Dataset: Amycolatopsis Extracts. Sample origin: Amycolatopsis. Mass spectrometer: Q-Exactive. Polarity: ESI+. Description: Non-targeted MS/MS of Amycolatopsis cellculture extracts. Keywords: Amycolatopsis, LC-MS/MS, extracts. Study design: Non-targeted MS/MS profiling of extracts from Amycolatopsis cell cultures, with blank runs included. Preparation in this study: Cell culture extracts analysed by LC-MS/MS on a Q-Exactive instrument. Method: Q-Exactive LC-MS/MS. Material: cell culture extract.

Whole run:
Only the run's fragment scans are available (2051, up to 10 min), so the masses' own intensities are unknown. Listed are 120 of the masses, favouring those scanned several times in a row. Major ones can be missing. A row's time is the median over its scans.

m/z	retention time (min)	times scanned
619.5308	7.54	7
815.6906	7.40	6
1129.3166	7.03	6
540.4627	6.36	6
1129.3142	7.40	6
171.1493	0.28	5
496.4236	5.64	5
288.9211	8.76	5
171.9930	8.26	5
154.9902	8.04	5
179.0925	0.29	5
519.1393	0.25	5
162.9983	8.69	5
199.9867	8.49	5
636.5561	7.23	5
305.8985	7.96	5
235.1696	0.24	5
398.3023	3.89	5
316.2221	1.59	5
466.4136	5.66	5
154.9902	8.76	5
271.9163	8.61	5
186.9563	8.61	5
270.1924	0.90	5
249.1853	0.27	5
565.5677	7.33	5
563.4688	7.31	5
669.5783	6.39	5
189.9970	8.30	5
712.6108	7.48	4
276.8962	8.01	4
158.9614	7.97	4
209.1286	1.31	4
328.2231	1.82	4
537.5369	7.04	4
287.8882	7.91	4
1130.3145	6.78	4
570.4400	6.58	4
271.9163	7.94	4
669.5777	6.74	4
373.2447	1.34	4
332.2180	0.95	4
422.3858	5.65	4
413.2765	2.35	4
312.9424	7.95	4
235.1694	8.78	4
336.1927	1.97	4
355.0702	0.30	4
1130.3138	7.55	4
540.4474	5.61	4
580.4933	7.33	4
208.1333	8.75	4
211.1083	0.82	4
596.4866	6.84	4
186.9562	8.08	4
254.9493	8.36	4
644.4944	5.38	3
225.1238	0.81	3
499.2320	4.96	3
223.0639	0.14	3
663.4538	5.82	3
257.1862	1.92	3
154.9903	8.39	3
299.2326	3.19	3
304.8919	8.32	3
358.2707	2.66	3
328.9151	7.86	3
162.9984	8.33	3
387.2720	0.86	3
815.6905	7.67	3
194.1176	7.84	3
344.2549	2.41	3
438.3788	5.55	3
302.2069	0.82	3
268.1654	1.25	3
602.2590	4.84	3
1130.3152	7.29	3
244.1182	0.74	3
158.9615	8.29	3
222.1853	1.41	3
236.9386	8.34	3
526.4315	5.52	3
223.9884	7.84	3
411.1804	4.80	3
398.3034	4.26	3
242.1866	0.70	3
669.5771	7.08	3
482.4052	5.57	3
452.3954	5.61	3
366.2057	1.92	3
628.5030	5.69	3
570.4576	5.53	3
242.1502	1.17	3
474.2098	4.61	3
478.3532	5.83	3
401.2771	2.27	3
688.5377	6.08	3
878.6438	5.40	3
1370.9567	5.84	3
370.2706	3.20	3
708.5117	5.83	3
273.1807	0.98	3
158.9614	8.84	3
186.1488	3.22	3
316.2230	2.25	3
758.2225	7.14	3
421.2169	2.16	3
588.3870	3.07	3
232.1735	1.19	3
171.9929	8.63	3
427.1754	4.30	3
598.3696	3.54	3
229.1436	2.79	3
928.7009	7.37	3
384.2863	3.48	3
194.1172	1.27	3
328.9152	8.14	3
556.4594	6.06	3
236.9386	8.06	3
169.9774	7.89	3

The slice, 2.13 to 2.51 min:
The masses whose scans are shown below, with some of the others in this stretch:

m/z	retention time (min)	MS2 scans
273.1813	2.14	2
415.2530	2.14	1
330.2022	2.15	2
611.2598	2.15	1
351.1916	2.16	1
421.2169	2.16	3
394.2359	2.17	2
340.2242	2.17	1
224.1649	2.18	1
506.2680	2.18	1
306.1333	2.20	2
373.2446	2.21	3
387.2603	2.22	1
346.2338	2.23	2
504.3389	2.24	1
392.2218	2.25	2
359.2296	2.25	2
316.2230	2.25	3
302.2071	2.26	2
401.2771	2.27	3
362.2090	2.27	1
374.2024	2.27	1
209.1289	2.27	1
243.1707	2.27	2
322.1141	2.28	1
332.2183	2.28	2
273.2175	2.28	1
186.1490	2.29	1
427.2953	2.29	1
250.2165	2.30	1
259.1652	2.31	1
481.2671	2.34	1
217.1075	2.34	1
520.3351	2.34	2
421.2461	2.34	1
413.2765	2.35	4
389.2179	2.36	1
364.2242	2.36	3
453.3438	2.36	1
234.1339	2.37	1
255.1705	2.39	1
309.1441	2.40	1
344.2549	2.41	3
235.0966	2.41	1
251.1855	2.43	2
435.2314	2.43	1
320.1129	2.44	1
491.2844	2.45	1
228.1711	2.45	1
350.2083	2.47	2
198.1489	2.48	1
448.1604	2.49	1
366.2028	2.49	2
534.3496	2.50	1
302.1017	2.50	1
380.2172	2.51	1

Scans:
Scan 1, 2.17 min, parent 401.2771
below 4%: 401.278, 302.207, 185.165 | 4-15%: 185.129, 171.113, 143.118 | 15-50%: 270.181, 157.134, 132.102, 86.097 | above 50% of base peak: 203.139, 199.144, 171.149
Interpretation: Likely formula C19H36N4O5 ([M+H]+, ion C19H37N4O5+). This scan alone may not settle the call.

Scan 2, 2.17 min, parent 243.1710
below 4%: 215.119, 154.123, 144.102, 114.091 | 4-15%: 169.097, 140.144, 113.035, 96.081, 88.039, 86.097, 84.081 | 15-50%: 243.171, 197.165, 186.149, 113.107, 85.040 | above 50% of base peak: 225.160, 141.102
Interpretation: The ion is C12H23N2O3+.

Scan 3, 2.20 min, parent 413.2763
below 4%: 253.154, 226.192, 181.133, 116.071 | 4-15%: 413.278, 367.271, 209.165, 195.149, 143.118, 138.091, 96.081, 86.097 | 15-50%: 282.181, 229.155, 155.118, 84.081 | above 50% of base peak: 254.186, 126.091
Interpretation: Likely formula C20H36N4O5 ([M+H]+, ion C20H37N4O5+).

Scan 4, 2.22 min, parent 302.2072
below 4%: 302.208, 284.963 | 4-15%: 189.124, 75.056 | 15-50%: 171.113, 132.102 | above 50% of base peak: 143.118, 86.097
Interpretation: Fragments: 143.118 C7H15N2O+, 86.097 C5H12N+. Likely formula C14H27N3O4 ([M+H]+, ion C14H28N3O4+).
Chance of each structure for C14H27N3O4 [M+H]+:
- Gly-Ile-Ile, CCC(C)C(NC(=O)C(NC(=O)CN)C(C)CC)C(=O)O: 0.17
- Gly-Leu-Ile, CCC(C)C(NC(=O)C(CC(C)C)NC(=O)CN)C(=O)O: 0.05
- Gly-Ile-Leu, CCC(C)C(NC(=O)CN)C(=O)NC(CC(C)C)C(=O)O: 0.04
- not listed: 0.74

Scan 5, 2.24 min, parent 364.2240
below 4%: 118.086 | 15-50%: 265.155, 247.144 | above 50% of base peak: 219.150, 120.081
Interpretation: Best ion formula, uncertain: C19H30N3O4+. This scan alone may not settle the call.
Chance of each structure for C19H29N3O4 [M+H]+:
- Val-Phe-Val, CC(C)C(N)C(=O)NC(Cc1ccccc1)C(=O)NC(C(=O)O)C(C)C: 0.27
- Phe-Val-Val, CC(C)C(NC(=O)C(NC(=O)C(N)Cc1ccccc1)C(C)C)C(=O)O: 0.03
- not listed: 0.70

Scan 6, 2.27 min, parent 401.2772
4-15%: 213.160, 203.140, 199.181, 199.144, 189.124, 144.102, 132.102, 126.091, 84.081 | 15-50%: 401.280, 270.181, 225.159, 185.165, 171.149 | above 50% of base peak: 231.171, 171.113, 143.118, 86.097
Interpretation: Assigned product ions: 270.181 C13H24N3O3+, 231.171 C11H23N2O3+, 185.165 C10H21N2O+, 171.113 C8H15N2O2+, 143.118 C7H15N2O+, 86.097 C5H12N+. Likely formula C19H36N4O5 ([M+H]+, ion C19H37N4O5+).

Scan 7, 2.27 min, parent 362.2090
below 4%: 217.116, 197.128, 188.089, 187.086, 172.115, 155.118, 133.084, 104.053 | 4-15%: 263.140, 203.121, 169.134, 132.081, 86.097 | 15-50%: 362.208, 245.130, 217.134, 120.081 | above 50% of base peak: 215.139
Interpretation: Assigned ions: 245.130 C14H17N2O2+, 217.134 C13H17N2O+, 215.139 C10H19N2O3+, 120.081 C8H10N+. Likely formula C19H27N3O4 ([M+H]+, ion C19H28N3O4+).
Chance of each structure for C19H27N3O4 [M+H]+:
- Val-Pro-Phe, CC(C)C(N)C(=O)N1CCCC1C(=O)NC(Cc1ccccc1)C(=O)O: 0.49
- Val-Phe-Pro, CC(C)C(N)C(=O)NC(Cc1ccccc1)C(=O)N1CCCC1C(=O)O: 0.04
- Phe-Pro-Val, CC(C)C(NC(=O)C1CCCN1C(=O)C(N)Cc1ccccc1)C(=O)O: 0.04
- not listed: 0.43

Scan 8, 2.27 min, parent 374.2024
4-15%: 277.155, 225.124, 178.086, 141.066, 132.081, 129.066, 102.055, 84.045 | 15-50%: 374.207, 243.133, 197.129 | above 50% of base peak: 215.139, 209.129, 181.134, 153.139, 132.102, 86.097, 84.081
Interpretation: Fragments with one fitting formula: 153.139 C9H17N2+, 102.055 C4H8NO2+, 86.097 C5H12N+, 84.081 C5H10N+, 84.045 C4H6NO+. Commonly read as 86.097 (leucine or isoleucine immonium), 84.081 (lysine or pipecolate immonium), though other structures fit.

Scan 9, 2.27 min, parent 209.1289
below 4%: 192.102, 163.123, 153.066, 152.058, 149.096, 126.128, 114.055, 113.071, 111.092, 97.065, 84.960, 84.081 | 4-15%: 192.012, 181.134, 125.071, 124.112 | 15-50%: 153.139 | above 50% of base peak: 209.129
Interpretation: The ion is C11H17N2O2+.

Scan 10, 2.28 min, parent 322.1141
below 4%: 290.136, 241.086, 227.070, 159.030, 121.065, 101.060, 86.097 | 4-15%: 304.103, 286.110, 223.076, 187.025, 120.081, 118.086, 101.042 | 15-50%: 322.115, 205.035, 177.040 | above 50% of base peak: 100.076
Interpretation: Losses from the precursor: H2O to 304.103. Best ion formula, uncertain: C13H24NO4S2+.

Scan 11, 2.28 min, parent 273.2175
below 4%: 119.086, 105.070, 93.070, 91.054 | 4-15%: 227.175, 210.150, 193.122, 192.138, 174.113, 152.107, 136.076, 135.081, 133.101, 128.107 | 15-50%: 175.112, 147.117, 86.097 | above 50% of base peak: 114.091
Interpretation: Best ion formula, uncertain: C14H29N2O3+. The call may need more than this one scan.

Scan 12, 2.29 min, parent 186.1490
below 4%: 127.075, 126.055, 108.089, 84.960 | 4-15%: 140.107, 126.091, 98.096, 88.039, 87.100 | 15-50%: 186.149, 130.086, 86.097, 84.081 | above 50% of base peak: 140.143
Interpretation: Likely formula C10H19NO2 ([M+H]+, ion C10H20NO2+). Class: Carboxylic acids and derivatives.

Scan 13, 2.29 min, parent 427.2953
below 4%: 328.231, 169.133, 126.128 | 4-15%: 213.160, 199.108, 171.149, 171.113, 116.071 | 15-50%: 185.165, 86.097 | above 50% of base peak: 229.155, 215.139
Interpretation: Fragments with one fitting formula: 116.071 C5H10NO2+, 86.097 C5H12N+. Commonly read as 86.097 (leucine or isoleucine immonium), though other structures fit. Formula candidates: C26H39N2O3+, score 0.68. The first would be C26H38N2O3 as [M+H]+.

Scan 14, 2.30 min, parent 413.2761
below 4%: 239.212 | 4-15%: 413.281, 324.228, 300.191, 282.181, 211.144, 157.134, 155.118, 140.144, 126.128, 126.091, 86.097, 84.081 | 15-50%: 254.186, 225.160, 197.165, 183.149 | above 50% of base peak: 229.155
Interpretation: Assigned ions: 254.186 C13H24N3O2+, 229.155 C11H21N2O3+, 225.160 C12H21N2O2+, 197.165 C11H21N2O+, 183.149 C10H19N2O+, 126.091 C7H12NO+. Likely formula C20H36N4O5 ([M+H]+, ion C20H37N4O5+).

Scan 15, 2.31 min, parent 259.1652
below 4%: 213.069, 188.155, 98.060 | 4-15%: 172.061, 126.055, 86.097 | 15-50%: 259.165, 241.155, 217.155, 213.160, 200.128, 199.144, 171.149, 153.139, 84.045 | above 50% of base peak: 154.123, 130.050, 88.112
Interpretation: Likely formula C12H22N2O4 ([M+H]+, ion C12H23N2O4+). Class: Carboxylic acids and derivatives.
Chance of each structure for C12H22N2O4 [M+H]+:
- CCCCCNC(=O)CCC(NC(C)=O)C(=O)O (in silico): 0.09
- CC(=O)NC(CCC(=O)NCCC(C)C)C(=O)O (in silico): 0.04
- not listed: 0.87

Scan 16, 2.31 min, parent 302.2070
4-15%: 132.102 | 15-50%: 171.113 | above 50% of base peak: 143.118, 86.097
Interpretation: Assigned ions: 171.113 C8H15N2O2+, 143.118 C7H15N2O+, 132.102 C6H14NO2+, 86.097 C5H12N+. Likely formula C14H27N3O4 ([M+H]+, ion C14H28N3O4+).
Chance of each structure for C14H27N3O4 [M+H]+:
- Gly-Ile-Ile, CCC(C)C(NC(=O)C(NC(=O)CN)C(C)CC)C(=O)O: 0.17
- Gly-Leu-Ile, CCC(C)C(NC(=O)C(CC(C)C)NC(=O)CN)C(=O)O: 0.05
- Gly-Ile-Leu, CCC(C)C(NC(=O)CN)C(=O)NC(CC(C)C)C(=O)O: 0.04
- not listed: 0.74

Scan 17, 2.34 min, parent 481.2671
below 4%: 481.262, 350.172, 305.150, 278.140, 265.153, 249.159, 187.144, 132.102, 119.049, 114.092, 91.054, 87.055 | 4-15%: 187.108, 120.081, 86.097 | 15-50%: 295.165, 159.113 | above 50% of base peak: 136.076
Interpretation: Assigned ions: 295.165 C15H23N2O4+, 136.076 C8H10NO+. Likely formula C23H36N4O7 ([M+H]+, ion C23H37N4O7+). Class: Polypeptides.

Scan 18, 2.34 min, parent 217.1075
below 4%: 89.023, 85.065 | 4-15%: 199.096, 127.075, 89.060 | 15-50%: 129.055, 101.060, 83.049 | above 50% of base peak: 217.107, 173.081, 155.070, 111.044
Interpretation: The ion is C10H17O5+.

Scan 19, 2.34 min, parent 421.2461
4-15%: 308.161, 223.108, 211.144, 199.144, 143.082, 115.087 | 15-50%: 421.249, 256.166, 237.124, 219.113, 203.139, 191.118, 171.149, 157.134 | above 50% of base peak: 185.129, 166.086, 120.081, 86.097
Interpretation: Likely formula C21H32N4O5 ([M+H]+, ion C21H33N4O5+). Class: Polypeptides.
Chance of each structure for C21H32N4O5 [M+H]+:
- CC(C)CC(N)C(=O)NC(C)C(=O)NC(C)C(=O)NC(Cc1ccccc1)C(=O)O (in silico): 0.16
- CCC(C)C(N)C(=O)NC(C)C(=O)NC(C)C(=O)NC(Cc1ccccc1)C(=O)O (in silico): 0.03
- not listed: 0.81

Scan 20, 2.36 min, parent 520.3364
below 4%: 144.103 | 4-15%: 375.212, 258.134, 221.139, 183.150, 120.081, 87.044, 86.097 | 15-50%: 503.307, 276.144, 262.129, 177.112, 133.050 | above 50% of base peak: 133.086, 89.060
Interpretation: Assigned product ions: 276.144 C12H22NO6+, 133.086 C6H13O3+, 89.060 C4H9O2+. The ion is C22H50NO12+. Class: Organooxygen compounds.

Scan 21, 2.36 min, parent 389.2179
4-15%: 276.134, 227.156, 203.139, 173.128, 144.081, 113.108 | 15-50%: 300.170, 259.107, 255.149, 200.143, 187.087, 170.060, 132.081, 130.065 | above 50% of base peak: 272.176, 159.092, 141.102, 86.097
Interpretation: [M+H]+ of C20H28N4O4; a weak lead is CCC(C)C(NC(=O)C(N)Cc1c[nH]c2ccccc12)C(=O)NC(C)C(=O)O or something close to it.

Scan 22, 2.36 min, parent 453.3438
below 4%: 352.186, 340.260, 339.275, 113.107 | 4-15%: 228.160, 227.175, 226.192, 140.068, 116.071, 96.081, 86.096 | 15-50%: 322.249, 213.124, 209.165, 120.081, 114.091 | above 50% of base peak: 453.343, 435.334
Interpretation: The ion is C24H45N4O4+. Class: Lactams.

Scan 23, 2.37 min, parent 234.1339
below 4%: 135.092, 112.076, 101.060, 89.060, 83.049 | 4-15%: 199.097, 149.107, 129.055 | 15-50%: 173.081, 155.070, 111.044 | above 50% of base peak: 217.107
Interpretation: The ion is C10H20NO5+.

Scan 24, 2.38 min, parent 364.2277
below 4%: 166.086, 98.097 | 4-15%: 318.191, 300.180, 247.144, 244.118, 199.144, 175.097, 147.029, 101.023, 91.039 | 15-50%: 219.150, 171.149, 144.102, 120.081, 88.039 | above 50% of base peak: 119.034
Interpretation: Fragments with one fitting formula: 120.081 C8H10N+, 91.039 C3H7O3+, 88.039 C3H6NO2+. Commonly read as 120.081 (phenylalanine immonium), though other structures fit.

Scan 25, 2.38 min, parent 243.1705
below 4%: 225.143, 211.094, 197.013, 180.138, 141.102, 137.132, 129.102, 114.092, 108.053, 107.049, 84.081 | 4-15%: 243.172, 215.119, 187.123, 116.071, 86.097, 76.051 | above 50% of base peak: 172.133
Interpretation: Likely formula C12H22N2O3 ([M+H]+, ion C12H23N2O3+).
Chance of each structure for C12H22N2O3 [M+H]+:
- C=CC(=O)NCN(CCCC)CCCC(=O)O (in silico): 0.11
- CC(N)C(=O)N1CCCC1C(=O)OC(C)(C)C: 0.03
- not listed: 0.86

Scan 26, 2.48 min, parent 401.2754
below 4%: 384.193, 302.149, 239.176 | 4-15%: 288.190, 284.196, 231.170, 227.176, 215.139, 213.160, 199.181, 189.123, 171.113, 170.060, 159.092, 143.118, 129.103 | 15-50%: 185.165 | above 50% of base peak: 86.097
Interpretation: Peaks explained: 215.139 C10H19N2O3+, 213.160 C11H21N2O2+, 185.165 C10H21N2O+, 171.113 C8H15N2O2+, 143.118 C7H15N2O+, 86.097 C5H12N+. Likely formula C19H36N4O5 ([M+H]+, ion C19H37N4O5+). Class: Polypeptides.

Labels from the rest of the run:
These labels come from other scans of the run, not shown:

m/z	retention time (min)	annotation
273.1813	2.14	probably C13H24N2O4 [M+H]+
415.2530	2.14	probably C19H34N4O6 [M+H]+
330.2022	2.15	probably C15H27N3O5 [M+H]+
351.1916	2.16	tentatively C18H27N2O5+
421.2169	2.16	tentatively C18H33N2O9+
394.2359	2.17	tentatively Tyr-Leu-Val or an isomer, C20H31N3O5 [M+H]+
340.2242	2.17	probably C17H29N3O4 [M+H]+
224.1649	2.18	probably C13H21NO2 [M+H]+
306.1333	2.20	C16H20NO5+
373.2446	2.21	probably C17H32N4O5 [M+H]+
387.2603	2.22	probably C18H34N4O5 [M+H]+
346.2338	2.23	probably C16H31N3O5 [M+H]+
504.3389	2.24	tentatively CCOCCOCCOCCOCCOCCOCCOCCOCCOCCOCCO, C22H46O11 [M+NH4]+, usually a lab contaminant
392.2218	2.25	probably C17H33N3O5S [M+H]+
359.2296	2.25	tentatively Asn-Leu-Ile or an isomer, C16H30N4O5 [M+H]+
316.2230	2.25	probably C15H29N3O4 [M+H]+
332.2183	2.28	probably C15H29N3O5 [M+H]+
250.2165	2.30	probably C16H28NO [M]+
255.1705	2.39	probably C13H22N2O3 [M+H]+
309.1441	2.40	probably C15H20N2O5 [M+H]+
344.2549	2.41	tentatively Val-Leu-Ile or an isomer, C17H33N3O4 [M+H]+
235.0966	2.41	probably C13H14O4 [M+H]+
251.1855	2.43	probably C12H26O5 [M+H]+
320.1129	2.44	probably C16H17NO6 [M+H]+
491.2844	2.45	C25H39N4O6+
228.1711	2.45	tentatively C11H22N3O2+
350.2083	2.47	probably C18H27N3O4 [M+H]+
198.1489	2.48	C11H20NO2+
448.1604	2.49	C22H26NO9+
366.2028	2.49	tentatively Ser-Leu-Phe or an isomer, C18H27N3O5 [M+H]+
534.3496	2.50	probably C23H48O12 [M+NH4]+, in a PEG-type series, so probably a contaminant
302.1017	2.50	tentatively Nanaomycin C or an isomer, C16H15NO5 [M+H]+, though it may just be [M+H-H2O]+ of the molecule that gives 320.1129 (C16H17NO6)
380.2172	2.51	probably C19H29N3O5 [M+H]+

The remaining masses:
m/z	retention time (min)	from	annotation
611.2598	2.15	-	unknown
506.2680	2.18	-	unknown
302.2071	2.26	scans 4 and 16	probably C14H27N3O4 [M+H]+
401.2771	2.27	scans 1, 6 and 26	probably C19H36N4O5 [M+H]+
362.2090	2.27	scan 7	probably C19H27N3O4 [M+H]+
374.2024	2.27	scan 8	unknown
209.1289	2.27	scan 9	C11H17N2O2+
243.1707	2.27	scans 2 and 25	probably C12H22N2O3 [M+H]+
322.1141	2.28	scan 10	tentatively C13H24NO4S2+
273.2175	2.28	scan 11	tentatively C14H29N2O3+
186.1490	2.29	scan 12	probably C10H19NO2 [M+H]+
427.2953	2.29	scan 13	unknown
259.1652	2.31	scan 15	probably C12H22N2O4 [M+H]+
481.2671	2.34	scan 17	probably C23H36N4O7 [M+H]+
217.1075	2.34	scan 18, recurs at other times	C10H17O5+ (perhaps background, or a peak's tail)
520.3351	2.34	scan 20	C22H50NO12+
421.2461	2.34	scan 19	probably C21H32N4O5 [M+H]+
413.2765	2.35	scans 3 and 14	probably C20H36N4O5 [M+H]+
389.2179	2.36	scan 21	tentatively CCC(C)C(NC(=O)C(N)Cc1c[nH]c2ccccc12)C(=O)NC(C)C(=O)O or an isomer, C20H28N4O4 [M+H]+
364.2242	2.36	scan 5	tentatively C19H30N3O4+
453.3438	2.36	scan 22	C24H45N4O4+
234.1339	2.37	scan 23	C10H20NO5+
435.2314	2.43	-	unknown